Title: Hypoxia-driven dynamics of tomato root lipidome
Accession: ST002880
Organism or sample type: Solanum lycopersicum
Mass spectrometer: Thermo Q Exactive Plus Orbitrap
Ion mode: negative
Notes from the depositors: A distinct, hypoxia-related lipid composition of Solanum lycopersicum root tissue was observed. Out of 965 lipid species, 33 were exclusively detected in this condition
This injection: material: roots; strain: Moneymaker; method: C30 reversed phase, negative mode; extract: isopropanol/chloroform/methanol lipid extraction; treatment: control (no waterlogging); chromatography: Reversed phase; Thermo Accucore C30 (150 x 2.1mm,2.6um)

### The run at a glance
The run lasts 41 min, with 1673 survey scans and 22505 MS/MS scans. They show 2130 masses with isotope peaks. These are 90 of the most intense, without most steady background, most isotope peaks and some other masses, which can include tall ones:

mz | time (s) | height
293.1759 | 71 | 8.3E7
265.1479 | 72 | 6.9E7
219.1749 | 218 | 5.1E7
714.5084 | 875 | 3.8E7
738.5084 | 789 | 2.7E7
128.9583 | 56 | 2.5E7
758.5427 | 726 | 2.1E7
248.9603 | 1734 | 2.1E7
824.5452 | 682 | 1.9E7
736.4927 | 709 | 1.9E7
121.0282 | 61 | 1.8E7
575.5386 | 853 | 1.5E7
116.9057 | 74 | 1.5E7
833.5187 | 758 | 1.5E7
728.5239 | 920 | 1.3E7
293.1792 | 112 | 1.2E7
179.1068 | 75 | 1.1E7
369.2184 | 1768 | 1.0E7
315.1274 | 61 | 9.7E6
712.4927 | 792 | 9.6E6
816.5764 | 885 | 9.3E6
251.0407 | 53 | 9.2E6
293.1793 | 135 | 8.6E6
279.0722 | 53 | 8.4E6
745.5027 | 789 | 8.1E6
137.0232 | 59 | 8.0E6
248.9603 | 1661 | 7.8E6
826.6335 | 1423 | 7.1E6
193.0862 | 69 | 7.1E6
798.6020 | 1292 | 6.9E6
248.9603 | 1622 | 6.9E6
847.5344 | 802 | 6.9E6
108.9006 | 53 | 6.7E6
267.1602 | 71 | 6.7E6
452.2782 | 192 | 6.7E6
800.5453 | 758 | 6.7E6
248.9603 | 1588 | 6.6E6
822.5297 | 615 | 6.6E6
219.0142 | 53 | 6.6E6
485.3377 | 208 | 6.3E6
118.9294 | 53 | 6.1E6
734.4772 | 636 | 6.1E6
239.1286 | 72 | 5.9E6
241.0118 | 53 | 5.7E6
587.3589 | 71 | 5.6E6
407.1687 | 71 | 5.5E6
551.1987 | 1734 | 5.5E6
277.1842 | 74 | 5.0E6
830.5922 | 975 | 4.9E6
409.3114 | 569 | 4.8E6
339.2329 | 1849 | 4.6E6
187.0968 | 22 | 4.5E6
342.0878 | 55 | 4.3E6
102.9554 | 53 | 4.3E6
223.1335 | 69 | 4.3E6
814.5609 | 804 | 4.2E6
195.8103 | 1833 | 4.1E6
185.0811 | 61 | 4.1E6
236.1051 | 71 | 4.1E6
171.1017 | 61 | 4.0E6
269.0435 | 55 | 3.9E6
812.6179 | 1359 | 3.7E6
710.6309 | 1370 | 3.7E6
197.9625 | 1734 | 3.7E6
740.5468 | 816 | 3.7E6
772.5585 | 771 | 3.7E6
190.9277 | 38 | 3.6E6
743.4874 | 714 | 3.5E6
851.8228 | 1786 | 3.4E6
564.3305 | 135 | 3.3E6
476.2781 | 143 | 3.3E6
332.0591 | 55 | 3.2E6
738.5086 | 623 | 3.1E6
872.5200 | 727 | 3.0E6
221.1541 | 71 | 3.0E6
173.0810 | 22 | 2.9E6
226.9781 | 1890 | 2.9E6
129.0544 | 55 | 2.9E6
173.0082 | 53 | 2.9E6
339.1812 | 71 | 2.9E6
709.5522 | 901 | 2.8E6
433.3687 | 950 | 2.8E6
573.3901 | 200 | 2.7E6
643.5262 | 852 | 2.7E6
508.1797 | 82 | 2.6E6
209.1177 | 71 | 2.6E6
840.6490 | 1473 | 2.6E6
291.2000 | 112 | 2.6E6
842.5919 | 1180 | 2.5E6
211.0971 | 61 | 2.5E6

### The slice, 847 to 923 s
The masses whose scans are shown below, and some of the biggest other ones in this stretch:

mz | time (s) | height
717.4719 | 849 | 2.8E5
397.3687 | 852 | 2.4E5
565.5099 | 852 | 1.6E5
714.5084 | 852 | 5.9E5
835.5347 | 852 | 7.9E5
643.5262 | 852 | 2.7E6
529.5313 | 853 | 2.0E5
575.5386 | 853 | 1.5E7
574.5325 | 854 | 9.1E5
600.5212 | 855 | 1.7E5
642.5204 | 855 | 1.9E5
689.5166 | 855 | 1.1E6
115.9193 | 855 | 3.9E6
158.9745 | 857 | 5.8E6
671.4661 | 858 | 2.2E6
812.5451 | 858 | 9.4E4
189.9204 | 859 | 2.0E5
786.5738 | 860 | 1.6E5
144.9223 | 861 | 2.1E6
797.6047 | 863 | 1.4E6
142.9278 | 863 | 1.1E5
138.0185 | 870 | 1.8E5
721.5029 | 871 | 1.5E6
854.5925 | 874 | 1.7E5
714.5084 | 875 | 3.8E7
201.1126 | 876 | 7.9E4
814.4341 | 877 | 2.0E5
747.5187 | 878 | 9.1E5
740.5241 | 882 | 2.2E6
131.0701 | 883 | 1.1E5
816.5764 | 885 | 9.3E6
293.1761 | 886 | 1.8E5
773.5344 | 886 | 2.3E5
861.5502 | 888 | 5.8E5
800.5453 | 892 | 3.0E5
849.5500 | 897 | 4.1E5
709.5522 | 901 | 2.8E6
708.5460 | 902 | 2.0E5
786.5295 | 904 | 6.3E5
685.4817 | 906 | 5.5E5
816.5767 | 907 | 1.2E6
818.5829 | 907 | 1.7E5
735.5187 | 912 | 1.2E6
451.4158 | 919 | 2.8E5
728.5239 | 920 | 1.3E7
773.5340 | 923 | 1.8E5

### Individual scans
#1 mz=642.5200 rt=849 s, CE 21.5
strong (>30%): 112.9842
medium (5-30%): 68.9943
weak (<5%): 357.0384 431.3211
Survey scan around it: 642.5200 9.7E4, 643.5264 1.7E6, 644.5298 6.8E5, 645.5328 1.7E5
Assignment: Likely inorganic or metal-containing ion.

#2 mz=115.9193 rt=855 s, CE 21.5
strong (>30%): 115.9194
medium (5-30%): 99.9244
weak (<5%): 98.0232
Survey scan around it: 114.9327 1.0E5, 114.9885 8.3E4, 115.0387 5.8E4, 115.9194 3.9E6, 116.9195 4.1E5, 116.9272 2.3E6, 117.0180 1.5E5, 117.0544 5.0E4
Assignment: Likely inorganic or metal-containing ion.

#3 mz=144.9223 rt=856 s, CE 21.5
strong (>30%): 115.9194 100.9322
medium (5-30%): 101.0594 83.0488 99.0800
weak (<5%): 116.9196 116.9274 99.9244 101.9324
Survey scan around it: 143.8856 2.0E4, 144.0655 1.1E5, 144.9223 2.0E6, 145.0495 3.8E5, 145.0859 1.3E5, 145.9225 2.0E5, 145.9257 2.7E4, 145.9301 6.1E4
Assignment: Likely inorganic or metal-containing ion.

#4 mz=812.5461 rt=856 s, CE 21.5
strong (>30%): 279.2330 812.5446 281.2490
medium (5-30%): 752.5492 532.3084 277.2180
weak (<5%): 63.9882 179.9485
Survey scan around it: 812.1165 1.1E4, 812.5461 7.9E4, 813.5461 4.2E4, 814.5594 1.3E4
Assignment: Likely formula C44H80NO10P ([M-H]-, ion C44H79NO10P-). Class: Glycerophospholipids.
Peak formulas, by exact mass:
277.2180 C18H29O2-
279.2330 C18H31O2-
281.2490 C18H33O2-
812.5446 precursor

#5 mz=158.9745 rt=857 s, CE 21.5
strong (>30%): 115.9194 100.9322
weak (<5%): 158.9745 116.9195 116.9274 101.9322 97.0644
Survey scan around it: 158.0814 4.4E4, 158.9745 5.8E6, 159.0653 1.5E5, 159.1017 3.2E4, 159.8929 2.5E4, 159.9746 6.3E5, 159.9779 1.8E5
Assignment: Likely inorganic or metal-containing ion.

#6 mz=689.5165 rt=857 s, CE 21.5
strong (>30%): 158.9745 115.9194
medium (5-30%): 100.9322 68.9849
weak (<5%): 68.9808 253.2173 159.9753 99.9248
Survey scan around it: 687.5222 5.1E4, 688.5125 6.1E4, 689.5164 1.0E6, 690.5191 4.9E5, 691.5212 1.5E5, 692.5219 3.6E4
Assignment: Likely inorganic or metal-containing ion.

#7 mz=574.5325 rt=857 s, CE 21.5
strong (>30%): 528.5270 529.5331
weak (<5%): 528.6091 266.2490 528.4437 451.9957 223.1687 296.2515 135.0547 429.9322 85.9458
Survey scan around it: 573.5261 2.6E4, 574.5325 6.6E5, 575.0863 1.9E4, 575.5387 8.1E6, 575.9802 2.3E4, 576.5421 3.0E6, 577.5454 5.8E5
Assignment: Likely inorganic or metal-containing ion. A better scan would help confirm this.

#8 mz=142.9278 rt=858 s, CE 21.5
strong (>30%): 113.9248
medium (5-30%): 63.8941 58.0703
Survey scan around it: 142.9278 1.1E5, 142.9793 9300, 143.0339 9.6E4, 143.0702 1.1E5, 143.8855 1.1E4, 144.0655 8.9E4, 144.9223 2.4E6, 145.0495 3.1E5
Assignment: Likely inorganic or metal-containing ion. A better scan would help confirm this. The spectrum may be mixed.

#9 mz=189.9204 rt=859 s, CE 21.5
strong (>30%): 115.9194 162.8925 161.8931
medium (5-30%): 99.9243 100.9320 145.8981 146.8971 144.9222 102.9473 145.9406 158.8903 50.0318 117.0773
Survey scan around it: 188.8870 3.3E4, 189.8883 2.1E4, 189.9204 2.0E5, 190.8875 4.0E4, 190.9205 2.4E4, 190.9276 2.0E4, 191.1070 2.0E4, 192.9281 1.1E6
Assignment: Likely inorganic or metal-containing ion.

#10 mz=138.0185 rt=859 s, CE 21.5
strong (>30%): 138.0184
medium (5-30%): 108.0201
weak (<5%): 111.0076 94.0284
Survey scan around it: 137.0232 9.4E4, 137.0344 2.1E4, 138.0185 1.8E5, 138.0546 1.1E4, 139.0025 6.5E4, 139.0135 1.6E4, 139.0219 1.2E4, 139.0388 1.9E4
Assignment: Likely inorganic or metal-containing ion. A better scan would help confirm this.

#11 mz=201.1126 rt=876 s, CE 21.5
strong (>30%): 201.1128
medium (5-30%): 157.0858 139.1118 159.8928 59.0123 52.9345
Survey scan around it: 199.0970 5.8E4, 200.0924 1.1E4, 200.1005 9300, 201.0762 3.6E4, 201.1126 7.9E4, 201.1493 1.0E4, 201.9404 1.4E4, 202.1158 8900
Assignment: Tentative composition C10H17O4-. A better scan would help confirm this.

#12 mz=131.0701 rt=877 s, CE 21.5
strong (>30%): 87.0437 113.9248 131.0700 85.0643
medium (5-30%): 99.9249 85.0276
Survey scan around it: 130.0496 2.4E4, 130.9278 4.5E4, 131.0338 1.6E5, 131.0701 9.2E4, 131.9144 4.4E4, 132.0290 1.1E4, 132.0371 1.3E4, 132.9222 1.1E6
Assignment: Losses from the precursor: CH2O2 to 85.0643. The spectrum may be mixed.

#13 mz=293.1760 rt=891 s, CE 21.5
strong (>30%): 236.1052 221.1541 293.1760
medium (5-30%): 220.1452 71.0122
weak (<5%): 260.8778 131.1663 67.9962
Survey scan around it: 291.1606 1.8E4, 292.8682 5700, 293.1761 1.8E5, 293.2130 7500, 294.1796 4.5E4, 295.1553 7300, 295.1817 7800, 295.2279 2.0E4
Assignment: Likely formula C17H26O4 ([M-H]-, ion C17H25O4-).
Peak formulas, by exact mass:
221.1541 C14H21O2- (C3H4O2 lost)
236.1052 C13H16O4-•
293.1760 precursor
Candidates for C17H26O4 [M-H]-, with the chance of each:
CC(C)(C)C1=CC(O)(CCC(=O)O)C=C(C(C)(C)C)C1=O, p=0.37
CCOC(=O)C1=CC(O)(C(C)(C)C)C(=O)C(C(C)(C)C)=C1, p=0.04
(3,5-ditert-butyl-4-hydroxyphenyl) 3-hydroxypropanoate, CC(C)(C)c1cc(OC(=O)CCO)cc(C(C)(C)C)c1O, p=0.04
something else, p=0.55

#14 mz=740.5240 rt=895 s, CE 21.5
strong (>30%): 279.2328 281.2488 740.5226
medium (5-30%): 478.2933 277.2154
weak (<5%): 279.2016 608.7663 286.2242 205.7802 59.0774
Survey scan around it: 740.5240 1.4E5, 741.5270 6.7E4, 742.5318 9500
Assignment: Likely formula C41H76NO8P ([M-H]-, ion C41H75NO8P-). Class: Glycerophospholipids.
Peak formulas, by exact mass:
279.2328 C18H31O2-
281.2488 C18H33O2-
478.2933 C23H45NO7P-
740.5226 precursor

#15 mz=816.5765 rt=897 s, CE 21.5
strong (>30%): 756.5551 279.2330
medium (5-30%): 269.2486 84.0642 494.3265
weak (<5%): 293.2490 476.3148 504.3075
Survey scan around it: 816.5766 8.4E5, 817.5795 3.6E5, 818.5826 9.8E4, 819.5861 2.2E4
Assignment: Lipid: PC 17:0_18:2 (C43H82NO8P, [M+HCOO]-).
Peak formulas, by exact mass:
269.2486 C17H33O2-
279.2330 C18H31O2-
494.3265 C24H49NO7P-
756.5551 C42H79NO8P- (C2H4O2 lost)

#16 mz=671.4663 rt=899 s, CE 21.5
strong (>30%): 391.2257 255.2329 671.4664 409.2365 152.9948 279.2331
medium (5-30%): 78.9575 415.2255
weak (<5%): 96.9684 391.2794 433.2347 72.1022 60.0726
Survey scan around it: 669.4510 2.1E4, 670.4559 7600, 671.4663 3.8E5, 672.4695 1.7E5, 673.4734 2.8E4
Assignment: Fragments are those of a phosphatidic acid. Mass fits PA 16:0_18:2, C37H69O8P, as [M-H]-.
Peak formulas, by exact mass:
152.9948 C3H6O5P-
255.2329 C16H31O2-
279.2331 C18H31O2-
391.2257 C19H36O6P-
409.2365 C19H38O7P-
415.2255 C21H36O6P-
671.4664 precursor

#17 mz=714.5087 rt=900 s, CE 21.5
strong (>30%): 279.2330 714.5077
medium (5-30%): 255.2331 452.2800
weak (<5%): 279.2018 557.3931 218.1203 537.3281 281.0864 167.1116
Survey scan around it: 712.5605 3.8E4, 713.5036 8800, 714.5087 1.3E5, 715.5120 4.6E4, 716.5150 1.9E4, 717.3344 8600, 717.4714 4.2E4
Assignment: Likely formula C39H74NO8P ([M-H]-, ion C39H73NO8P-).
Peak formulas, by exact mass:
255.2331 C16H31O2-
279.2330 C18H31O2-
714.5077 precursor

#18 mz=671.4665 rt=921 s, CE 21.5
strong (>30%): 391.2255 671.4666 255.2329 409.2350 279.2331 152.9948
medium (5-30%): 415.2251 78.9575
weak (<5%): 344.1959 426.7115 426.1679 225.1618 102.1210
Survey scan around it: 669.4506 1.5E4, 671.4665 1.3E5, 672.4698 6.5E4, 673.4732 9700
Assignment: phosphatidic acid; PA 16:0_18:2; C37H69O8P; [M-H]-.
Peak formulas, by exact mass:
255.2329 C16H31O2-
279.2331 C18H31O2-
391.2255 C19H36O6P-
409.2350 C19H38O7P-
415.2251 C21H36O6P-
671.4666 precursor

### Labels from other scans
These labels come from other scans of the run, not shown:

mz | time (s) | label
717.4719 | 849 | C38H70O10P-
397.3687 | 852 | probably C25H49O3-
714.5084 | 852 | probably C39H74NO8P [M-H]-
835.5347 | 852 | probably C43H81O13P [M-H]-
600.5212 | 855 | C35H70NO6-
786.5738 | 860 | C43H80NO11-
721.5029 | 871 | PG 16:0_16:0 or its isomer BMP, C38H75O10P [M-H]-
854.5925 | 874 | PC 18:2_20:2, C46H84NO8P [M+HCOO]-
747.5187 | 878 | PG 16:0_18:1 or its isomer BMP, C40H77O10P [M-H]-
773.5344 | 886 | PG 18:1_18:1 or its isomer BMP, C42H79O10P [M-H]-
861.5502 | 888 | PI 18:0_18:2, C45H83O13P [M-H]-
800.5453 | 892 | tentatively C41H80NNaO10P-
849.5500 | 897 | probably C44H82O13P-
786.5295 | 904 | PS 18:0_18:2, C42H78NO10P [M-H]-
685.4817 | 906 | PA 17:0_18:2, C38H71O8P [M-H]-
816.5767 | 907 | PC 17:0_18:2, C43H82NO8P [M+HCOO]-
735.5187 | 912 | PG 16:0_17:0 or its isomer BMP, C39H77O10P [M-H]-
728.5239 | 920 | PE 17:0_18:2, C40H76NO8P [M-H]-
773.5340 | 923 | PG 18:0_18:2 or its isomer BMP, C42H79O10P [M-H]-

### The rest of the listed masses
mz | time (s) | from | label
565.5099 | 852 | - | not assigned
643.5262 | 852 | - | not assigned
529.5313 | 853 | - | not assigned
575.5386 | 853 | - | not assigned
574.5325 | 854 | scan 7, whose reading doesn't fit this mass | not assigned
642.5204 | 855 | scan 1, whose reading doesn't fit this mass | not assigned
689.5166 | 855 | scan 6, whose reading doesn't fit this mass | not assigned
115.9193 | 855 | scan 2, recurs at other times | probably an inorganic or metal-containing ion (perhaps background, or a peak's tail)
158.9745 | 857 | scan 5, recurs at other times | probably an inorganic or metal-containing ion (perhaps background, or a peak's tail)
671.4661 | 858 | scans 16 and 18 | PA 16:0_18:2, C37H69O8P [M-H]-
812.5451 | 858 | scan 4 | probably C44H80NO10P [M-H]-
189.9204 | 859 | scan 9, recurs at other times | probably an inorganic or metal-containing ion (perhaps background, or a peak's tail)
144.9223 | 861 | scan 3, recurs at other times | probably an inorganic or metal-containing ion (perhaps background, or a peak's tail)
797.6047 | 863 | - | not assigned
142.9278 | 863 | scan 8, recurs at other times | probably an inorganic or metal-containing ion (perhaps background, or a peak's tail)
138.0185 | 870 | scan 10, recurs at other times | probably an inorganic or metal-containing ion (perhaps background, or a peak's tail)
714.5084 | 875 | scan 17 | probably C39H74NO8P [M-H]-
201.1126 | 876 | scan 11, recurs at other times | tentatively C10H17O4- (perhaps background, or a peak's tail)
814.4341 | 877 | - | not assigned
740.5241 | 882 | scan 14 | probably C41H76NO8P [M-H]-
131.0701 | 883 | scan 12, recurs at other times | not assigned (perhaps background, or a peak's tail)
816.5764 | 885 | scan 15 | PC 17:0_18:2, C43H82NO8P [M+HCOO]-
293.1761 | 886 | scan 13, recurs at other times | probably C17H26O4 [M-H]- (perhaps background, or a peak's tail)
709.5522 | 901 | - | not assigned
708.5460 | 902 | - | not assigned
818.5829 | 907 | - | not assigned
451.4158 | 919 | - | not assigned